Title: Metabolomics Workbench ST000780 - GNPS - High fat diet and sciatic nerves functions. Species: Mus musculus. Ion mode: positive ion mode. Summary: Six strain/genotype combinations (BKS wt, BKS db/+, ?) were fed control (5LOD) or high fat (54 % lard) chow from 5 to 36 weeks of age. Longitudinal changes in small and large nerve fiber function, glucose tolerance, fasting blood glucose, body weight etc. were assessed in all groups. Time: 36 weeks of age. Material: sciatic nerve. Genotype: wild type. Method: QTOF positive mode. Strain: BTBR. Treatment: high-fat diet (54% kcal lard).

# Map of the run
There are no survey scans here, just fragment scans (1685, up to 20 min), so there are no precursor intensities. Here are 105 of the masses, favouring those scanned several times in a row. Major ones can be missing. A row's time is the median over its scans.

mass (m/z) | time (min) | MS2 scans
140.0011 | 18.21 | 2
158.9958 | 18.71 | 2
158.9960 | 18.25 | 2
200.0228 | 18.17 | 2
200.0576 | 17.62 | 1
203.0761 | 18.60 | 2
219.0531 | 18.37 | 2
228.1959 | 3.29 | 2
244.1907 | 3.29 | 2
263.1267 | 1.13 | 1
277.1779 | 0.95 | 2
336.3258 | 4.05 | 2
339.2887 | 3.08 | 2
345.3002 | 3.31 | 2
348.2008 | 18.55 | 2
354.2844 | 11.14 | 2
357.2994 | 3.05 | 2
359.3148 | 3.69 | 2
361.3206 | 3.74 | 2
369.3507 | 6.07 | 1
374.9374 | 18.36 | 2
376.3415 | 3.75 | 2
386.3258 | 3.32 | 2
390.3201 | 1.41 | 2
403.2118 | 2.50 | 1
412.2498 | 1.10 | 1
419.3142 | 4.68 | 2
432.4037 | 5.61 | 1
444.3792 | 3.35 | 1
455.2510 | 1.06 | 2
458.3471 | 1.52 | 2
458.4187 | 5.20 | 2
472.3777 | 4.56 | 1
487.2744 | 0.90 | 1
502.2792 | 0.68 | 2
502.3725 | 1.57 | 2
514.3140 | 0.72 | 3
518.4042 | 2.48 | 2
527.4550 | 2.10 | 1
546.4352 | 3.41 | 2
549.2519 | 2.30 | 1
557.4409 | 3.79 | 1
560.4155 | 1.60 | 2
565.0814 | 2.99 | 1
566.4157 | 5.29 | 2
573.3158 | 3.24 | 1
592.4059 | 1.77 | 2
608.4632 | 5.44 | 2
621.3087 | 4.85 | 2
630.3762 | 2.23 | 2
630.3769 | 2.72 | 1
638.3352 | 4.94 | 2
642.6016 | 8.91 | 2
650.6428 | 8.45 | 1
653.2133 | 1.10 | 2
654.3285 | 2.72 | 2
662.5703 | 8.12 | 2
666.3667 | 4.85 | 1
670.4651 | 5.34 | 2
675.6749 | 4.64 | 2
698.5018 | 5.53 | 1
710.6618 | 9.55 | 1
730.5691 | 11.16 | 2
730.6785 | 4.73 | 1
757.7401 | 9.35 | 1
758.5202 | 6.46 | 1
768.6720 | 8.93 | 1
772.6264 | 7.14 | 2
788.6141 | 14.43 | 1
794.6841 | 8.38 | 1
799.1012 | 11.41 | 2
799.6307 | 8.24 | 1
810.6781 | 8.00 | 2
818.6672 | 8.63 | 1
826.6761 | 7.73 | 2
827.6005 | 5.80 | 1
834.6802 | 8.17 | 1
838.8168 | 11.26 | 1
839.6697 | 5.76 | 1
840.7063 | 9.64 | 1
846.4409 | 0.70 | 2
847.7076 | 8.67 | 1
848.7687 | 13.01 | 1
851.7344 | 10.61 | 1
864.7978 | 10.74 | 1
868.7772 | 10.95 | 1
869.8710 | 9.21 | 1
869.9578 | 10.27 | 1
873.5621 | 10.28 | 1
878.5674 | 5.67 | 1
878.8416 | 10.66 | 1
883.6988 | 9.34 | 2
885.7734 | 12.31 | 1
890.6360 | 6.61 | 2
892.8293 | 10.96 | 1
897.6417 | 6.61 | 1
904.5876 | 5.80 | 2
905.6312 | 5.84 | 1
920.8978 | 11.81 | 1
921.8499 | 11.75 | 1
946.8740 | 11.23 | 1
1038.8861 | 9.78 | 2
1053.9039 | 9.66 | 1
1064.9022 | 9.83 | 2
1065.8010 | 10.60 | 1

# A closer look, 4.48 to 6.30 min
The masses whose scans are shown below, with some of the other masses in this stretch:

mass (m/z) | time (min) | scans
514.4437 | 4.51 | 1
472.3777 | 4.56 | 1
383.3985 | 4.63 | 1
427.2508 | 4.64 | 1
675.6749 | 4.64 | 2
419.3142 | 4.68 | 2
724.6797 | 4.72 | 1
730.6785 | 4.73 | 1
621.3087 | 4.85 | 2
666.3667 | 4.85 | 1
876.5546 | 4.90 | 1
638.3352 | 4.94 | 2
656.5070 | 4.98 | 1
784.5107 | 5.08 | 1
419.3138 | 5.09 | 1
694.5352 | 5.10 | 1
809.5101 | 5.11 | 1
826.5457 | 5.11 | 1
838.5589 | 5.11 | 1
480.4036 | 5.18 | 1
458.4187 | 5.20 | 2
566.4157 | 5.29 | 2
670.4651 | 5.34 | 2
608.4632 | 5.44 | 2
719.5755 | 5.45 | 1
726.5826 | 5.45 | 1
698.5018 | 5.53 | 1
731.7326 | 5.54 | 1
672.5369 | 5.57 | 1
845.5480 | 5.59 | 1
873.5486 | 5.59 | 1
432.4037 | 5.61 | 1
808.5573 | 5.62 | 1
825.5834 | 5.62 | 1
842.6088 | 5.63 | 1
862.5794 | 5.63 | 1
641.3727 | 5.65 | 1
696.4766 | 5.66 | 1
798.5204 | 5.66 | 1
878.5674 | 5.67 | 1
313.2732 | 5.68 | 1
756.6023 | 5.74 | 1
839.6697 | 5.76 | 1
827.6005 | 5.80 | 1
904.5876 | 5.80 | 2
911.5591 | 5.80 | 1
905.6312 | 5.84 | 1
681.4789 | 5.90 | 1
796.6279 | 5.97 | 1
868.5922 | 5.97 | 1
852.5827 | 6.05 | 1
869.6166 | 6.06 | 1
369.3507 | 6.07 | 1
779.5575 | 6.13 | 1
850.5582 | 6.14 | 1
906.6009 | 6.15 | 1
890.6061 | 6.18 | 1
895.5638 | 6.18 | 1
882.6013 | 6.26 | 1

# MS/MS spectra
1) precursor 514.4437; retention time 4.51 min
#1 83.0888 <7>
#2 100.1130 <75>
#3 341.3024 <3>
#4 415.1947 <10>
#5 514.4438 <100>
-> Tentative composition C30H60NO5+. A better scan would help confirm this. (p = 0.69).
Peak formulas, by exact mass: m/z 100.1130 C6H14N+; m/z 514.4438 C30H60NO5+ (precursor)

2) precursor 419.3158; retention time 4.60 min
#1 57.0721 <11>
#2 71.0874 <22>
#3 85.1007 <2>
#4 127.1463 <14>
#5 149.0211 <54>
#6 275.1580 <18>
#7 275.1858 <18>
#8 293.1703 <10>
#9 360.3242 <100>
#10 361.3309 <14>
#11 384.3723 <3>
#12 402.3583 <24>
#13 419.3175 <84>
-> Ion formula C26H43O4+; adduct and structure open. A better scan would help confirm this. Some main peaks are unassigned, so the spectrum may be mixed.

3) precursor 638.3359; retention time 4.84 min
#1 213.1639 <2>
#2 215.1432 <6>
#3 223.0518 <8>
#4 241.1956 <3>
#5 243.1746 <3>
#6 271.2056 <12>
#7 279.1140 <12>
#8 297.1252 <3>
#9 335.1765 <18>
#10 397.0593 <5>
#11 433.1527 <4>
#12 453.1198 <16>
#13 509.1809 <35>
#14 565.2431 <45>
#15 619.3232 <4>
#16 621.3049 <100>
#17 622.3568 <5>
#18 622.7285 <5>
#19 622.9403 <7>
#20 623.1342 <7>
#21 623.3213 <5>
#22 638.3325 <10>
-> Tentative composition C33H54NO7P2+. Another ion of the same compound would help confirm this.

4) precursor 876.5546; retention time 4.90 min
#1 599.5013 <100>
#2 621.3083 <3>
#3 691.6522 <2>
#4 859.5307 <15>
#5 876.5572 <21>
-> Likely formula C45H79O13P ([M+NH4]+, ion C45H83NO13P+). (p = 0.82). Class: Glycerophospholipids.
Peak formulas, by exact mass: m/z 599.5013 C39H67O4+; m/z 859.5307 C45H80O13P+ (loss of NH3); m/z 876.5572 C45H83NO13P+ (precursor)

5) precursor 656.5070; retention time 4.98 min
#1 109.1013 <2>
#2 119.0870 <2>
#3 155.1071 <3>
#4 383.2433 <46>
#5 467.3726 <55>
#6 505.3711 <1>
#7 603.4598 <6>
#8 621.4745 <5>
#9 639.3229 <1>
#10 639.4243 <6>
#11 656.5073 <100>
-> Tentative composition C37H70NO8+.
Peak formulas, by exact mass: m/z 155.1071 C9H15O2+; m/z 383.2433 C21H35O6+; m/z 467.3726 C28H51O5+ (loss of C9H19NO3); m/z 603.4598 C37H63O6+ (loss of 2 H2O + NH3); m/z 621.4745 C37H65O7+ (loss of H2O + NH3); m/z 656.5073 C37H70NO8+ (precursor)

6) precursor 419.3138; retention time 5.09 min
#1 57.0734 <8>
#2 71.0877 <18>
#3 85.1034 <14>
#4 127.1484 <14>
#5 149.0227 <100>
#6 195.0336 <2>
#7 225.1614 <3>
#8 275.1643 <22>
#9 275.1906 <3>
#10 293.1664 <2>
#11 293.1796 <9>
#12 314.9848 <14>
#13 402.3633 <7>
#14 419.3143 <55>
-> [M+H]+ of C26H42O4; a weak lead is Diisononyl phthalate, CC(C)CCCCCCOC(=O)c1ccccc1C(=O)OCCCCCCC(C)C or something close to it. This spectrum alone may not be enough to confirm it. (p = 0.57).
Possible structures for C26H42O4 [M+H]+ (probability): 40% Diisononyl phthalate, CC(C)CCCCCCOC(=O)c1ccccc1C(=O)OCCCCCCC(C)C; 6% Bis(3,5,5-trimethylhexyl) phthalate, CC(CCOC(=O)c1ccccc1C(=O)OCCC(C)CC(C)(C)C)CC(C)(C)C; 54% something else
Peak formulas, by exact mass: m/z 127.1484 C9H19+; m/z 149.0227 C8H5O3+; m/z 275.1643 C17H23O3+ (loss of C9H20O); m/z 419.3143 C26H43O4+ (precursor)

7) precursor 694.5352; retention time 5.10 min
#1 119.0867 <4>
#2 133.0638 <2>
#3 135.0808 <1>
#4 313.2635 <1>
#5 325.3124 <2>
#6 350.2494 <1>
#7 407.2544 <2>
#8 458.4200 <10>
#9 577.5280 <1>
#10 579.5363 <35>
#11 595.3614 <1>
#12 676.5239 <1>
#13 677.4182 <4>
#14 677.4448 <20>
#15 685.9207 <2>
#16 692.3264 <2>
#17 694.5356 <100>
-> Tentative composition C37H77NO8P+. A better scan would help confirm this.

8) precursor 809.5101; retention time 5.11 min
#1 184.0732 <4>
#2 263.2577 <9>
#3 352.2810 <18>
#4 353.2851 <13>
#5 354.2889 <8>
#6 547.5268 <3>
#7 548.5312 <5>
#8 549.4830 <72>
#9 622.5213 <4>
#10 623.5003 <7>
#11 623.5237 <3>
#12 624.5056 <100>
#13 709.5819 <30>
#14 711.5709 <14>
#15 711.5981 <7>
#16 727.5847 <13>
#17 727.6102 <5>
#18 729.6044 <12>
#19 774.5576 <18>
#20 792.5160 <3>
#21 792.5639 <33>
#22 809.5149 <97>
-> Probably PI 32:1, C41H77O13P, as [M+H]+. (p = 0.87).
Peak formulas, by exact mass: m/z 353.2851 C25H37O+; m/z 623.5003 C34H72O7P+ (loss of C7H6O6); m/z 809.5149 C41H78O13P+ (precursor)

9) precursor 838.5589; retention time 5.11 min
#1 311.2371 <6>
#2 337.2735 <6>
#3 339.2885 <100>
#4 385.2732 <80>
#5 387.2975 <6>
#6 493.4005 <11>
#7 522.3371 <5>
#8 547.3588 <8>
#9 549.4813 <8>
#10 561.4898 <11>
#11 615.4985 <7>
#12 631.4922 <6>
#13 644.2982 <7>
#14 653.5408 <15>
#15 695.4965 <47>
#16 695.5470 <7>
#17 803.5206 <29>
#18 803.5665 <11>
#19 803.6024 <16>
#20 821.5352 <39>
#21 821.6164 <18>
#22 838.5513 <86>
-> Mass differences fit NH3 to 821.5352. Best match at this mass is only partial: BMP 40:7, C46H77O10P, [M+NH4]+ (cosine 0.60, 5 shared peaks).

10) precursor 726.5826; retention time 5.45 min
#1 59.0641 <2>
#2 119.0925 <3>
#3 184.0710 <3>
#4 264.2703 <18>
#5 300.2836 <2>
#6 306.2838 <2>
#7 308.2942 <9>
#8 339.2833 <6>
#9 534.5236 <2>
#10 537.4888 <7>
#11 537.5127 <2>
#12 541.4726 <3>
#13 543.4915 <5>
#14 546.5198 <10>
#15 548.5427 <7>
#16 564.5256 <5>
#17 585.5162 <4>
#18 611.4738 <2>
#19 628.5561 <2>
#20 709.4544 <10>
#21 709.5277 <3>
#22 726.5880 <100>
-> Fragments are those of a hexosylceramide. Mass fits HexCer 18:1;O2/18:1, C42H79NO8, as [M+H]+. Double-bond positions are not determined.
Peak formulas, by exact mass: m/z 264.2703 C18H34N+; m/z 308.2942 C20H38NO+; m/z 534.5236 C35H68NO2+ (loss of C7H12O6); m/z 537.4888 C34H65O4+ (loss of C8H15NO4); m/z 548.5427 C36H70NO2+ (loss of C6H10O6); m/z 564.5256 C40H68O+•; m/z 611.4738 C35H65NO7+•; m/z 726.5880 C42H80NO8+ (precursor)

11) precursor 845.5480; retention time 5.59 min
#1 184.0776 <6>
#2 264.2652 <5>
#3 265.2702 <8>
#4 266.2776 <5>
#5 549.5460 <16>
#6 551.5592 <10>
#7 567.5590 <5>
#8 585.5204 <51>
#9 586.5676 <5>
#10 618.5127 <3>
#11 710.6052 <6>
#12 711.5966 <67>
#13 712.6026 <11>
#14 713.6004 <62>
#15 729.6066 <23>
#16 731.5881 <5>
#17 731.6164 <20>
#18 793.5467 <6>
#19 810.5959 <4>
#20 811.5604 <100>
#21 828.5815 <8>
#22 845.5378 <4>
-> Tentative composition C45H82O12P+. Another ion of the same compound would help confirm this.

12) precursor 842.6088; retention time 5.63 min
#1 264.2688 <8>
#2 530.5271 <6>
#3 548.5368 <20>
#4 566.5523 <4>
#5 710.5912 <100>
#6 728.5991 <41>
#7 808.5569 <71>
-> Tentative composition C42H88N3O11S+. Another ion of the same compound would help confirm this. (p = 0.86).
Peak formulas, by exact mass: m/z 264.2688 C18H34N+; m/z 530.5271 C31H68N3O3+; m/z 548.5368 C36H70NO2+; m/z 728.5991 C41H82N3O5S+

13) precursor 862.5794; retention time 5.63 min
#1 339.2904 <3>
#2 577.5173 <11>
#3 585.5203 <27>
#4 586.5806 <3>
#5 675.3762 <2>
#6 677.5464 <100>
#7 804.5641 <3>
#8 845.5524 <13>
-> Probably PI O-36:4, C45H81O12P, as [M+NH4]+. A better scan would help confirm this. (p = 0.78).
Peak formulas, by exact mass: m/z 577.5173 C37H69O4+; m/z 677.5464 C38H78O7P+ (loss of C7H7NO5); m/z 845.5524 C45H82O12P+ (loss of NH3)

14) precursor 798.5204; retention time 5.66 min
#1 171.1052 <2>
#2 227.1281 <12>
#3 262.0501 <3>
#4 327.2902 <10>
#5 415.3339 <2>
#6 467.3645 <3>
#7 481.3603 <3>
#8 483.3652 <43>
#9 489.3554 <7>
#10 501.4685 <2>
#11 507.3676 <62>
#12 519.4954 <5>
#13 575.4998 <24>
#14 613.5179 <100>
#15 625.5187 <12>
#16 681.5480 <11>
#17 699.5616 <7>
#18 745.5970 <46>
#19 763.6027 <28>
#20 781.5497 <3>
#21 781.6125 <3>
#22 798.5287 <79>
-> Tentative composition C43H77NO10P+. A better scan would help confirm this. (p = 0.63).
Peak formulas, by exact mass: m/z 227.1281 C12H19O4+; m/z 327.2902 C20H39O3+; m/z 483.3652 C28H51O6+; m/z 489.3554 C30H49O5+; m/z 507.3676 C30H51O6+; m/z 519.4954 C38H63+; m/z 575.4998 C37H67O4+; m/z 613.5179 C40H69O4+ (loss of C3H8NO6P); m/z 798.5287 C43H77NO10P+ (precursor)

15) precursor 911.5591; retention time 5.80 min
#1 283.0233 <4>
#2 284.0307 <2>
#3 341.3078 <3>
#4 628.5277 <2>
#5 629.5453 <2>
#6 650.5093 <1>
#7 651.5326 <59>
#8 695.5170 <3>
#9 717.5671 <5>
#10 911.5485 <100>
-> Likely formula C49H83O13P ([M+H]+, ion C49H84O13P+). (p = 0.73).
Peak formulas, by exact mass: m/z 695.5170 C44H72O4P+; m/z 717.5671 C44H77O7+ (loss of C5H7O6P)

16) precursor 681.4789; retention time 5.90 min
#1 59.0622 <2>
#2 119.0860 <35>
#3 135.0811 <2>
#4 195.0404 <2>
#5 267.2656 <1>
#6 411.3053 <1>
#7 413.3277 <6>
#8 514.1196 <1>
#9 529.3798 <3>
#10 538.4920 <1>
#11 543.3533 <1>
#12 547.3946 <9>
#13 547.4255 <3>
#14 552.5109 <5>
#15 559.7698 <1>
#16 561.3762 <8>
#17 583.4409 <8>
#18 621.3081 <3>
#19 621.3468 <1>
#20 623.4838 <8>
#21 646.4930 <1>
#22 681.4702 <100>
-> Small ions: 135.0811 C9H11O+, 119.0860 C9H11+.

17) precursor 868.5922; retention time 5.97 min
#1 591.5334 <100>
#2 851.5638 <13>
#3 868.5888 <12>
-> Tentative composition C46H87NNaO10S+. Another ion of the same compound would help confirm this. (p = 0.55).
Peak formulas, by exact mass: m/z 851.5638 C46H84NaO10S+ (loss of NH3); m/z 868.5888 C46H87NNaO10S+ (precursor)

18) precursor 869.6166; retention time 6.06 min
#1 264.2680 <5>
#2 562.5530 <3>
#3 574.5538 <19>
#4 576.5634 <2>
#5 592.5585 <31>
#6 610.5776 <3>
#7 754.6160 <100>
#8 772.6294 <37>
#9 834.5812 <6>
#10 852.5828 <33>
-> Tentative composition C44H89N2O12S+. Another ion of the same compound would help confirm this. (p = 0.60).
Peak formulas, by exact mass: m/z 264.2680 C18H34N+; m/z 574.5538 C38H72NO2+; m/z 772.6294 C44H86NO9+ (loss of H3NO3S); m/z 834.5812 C44H84NO11S+ (loss of H2O + NH3); m/z 852.5828 C44H86NO12S+ (loss of NH3)

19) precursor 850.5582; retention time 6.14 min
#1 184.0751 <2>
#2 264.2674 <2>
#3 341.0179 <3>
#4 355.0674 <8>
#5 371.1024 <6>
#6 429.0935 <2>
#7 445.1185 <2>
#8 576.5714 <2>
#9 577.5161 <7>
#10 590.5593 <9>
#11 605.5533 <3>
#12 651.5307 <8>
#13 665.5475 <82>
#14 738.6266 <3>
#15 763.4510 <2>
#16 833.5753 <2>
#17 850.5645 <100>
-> PS 41:6, C47H80NO10P, [M+H]+; phosphatidylserine by its class-specific fragments. Sum composition; the individual chains are not resolved.
Peak formulas, by exact mass: m/z 371.1024 C20H20O5P+; m/z 577.5161 C37H69O4+; m/z 850.5645 C47H81NO10P+ (precursor)

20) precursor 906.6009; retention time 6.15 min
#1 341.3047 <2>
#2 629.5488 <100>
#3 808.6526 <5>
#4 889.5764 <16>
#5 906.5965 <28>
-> Level 3: PI 38:3 | C47H85O13P | [M+NH4]+. Only the total of carbons and double bonds is known.
Peak formulas, by exact mass: m/z 629.5488 C41H73O4+; m/z 889.5764 C47H86O13P+ (loss of NH3); m/z 906.5965 C47H89NO13P+ (precursor)

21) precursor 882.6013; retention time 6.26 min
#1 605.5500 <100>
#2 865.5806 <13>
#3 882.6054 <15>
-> Likely formula C45H85O13P ([M+NH4]+, ion C45H89NO13P+). (p = 1.00). Class: Glycerophospholipids.
Peak formulas, by exact mass: m/z 605.5500 C39H73O4+; m/z 865.5806 C45H86O13P+ (loss of NH3); m/z 882.6054 C45H89NO13P+ (precursor)

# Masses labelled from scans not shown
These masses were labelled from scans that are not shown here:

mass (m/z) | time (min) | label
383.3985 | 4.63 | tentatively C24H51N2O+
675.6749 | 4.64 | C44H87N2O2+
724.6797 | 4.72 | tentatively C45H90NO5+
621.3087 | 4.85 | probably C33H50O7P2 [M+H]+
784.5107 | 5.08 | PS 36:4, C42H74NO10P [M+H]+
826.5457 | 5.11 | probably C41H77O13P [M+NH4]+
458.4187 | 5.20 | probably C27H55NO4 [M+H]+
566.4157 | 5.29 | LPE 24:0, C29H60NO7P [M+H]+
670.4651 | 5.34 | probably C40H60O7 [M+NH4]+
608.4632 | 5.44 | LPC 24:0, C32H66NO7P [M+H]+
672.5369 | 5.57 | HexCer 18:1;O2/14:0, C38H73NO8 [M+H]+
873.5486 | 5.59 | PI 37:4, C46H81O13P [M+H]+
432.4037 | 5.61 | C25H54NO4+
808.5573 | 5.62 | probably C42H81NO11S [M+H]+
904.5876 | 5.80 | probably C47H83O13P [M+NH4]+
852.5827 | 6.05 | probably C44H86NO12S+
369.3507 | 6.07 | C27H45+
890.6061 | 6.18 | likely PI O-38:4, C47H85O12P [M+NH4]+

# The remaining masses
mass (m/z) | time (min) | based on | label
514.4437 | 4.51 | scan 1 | tentatively C30H60NO5+
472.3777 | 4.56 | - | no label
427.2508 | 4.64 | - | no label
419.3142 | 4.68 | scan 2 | probably C26H43O4+ (the spectrum may be mixed)
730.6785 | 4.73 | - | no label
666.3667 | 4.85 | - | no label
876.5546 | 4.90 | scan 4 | probably C45H79O13P [M+NH4]+
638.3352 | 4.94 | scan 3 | tentatively C33H54NO7P2+
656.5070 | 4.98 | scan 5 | tentatively C37H70NO8+
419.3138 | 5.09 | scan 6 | tentatively Diisononyl phthalate or an isomer, C26H42O4 [M+H]+, usually a lab contaminant
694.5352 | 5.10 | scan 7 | tentatively C37H77NO8P+
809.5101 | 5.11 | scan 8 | likely PI 32:1, C41H77O13P [M+H]+
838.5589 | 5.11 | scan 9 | no label
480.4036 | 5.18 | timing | probably [M+Na]+ of the molecule that gives 458.4187 (C27H55NO4)
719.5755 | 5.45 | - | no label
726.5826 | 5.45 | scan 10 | HexCer 18:1;O2/18:1, C42H79NO8 [M+H]+
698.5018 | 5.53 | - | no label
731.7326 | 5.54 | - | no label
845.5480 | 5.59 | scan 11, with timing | probably [M+H]+ of the molecule that gives 862.5794 (likely PI O-36:4)
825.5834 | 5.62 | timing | probably [M+NH4]+ of the molecule that gives 808.5573 (C42H81NO11S)
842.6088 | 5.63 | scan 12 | tentatively C42H88N3O11S+
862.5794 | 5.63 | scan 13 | likely PI O-36:4, C45H81O12P [M+NH4]+
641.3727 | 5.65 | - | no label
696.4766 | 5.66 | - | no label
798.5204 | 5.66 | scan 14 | tentatively C43H77NO10P+
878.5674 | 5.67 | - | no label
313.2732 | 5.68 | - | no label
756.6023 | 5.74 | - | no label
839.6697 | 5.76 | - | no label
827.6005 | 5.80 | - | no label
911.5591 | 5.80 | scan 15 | probably C49H83O13P [M+H]+
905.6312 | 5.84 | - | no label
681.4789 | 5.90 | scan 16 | no label
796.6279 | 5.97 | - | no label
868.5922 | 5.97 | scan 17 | tentatively C46H87NNaO10S+
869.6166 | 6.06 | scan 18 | tentatively C44H89N2O12S+
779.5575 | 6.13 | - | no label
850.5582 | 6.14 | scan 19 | PS 41:6, C47H80NO10P [M+H]+
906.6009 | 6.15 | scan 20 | PI 38:3, C47H85O13P [M+NH4]+
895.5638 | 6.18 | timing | probably [M+Na]+ of the molecule that gives 890.6061 (likely PI O-38:4)
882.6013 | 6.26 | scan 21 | probably C45H85O13P [M+NH4]+

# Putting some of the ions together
- At 5.20 min, 2 masses probably come from one molecule, C27H55NO4: 458.4187 [M+H]+ and 480.4036 [M+Na]+.
- At 5.62 min, 2 masses probably come from one molecule, C42H81NO11S: 808.5573 [M+H]+ and 825.5834 [M+NH4]+.
- At 5.63 min, 2 masses probably come from one molecule, likely PI O-36:4 (C45H81O12P): 862.5794 [M+NH4]+ and 845.5480 [M+H]+.
- At 6.18 min, 2 masses probably come from one molecule, likely PI O-38:4 (C47H85O12P): 890.6061 [M+NH4]+ and 895.5638 [M+Na]+.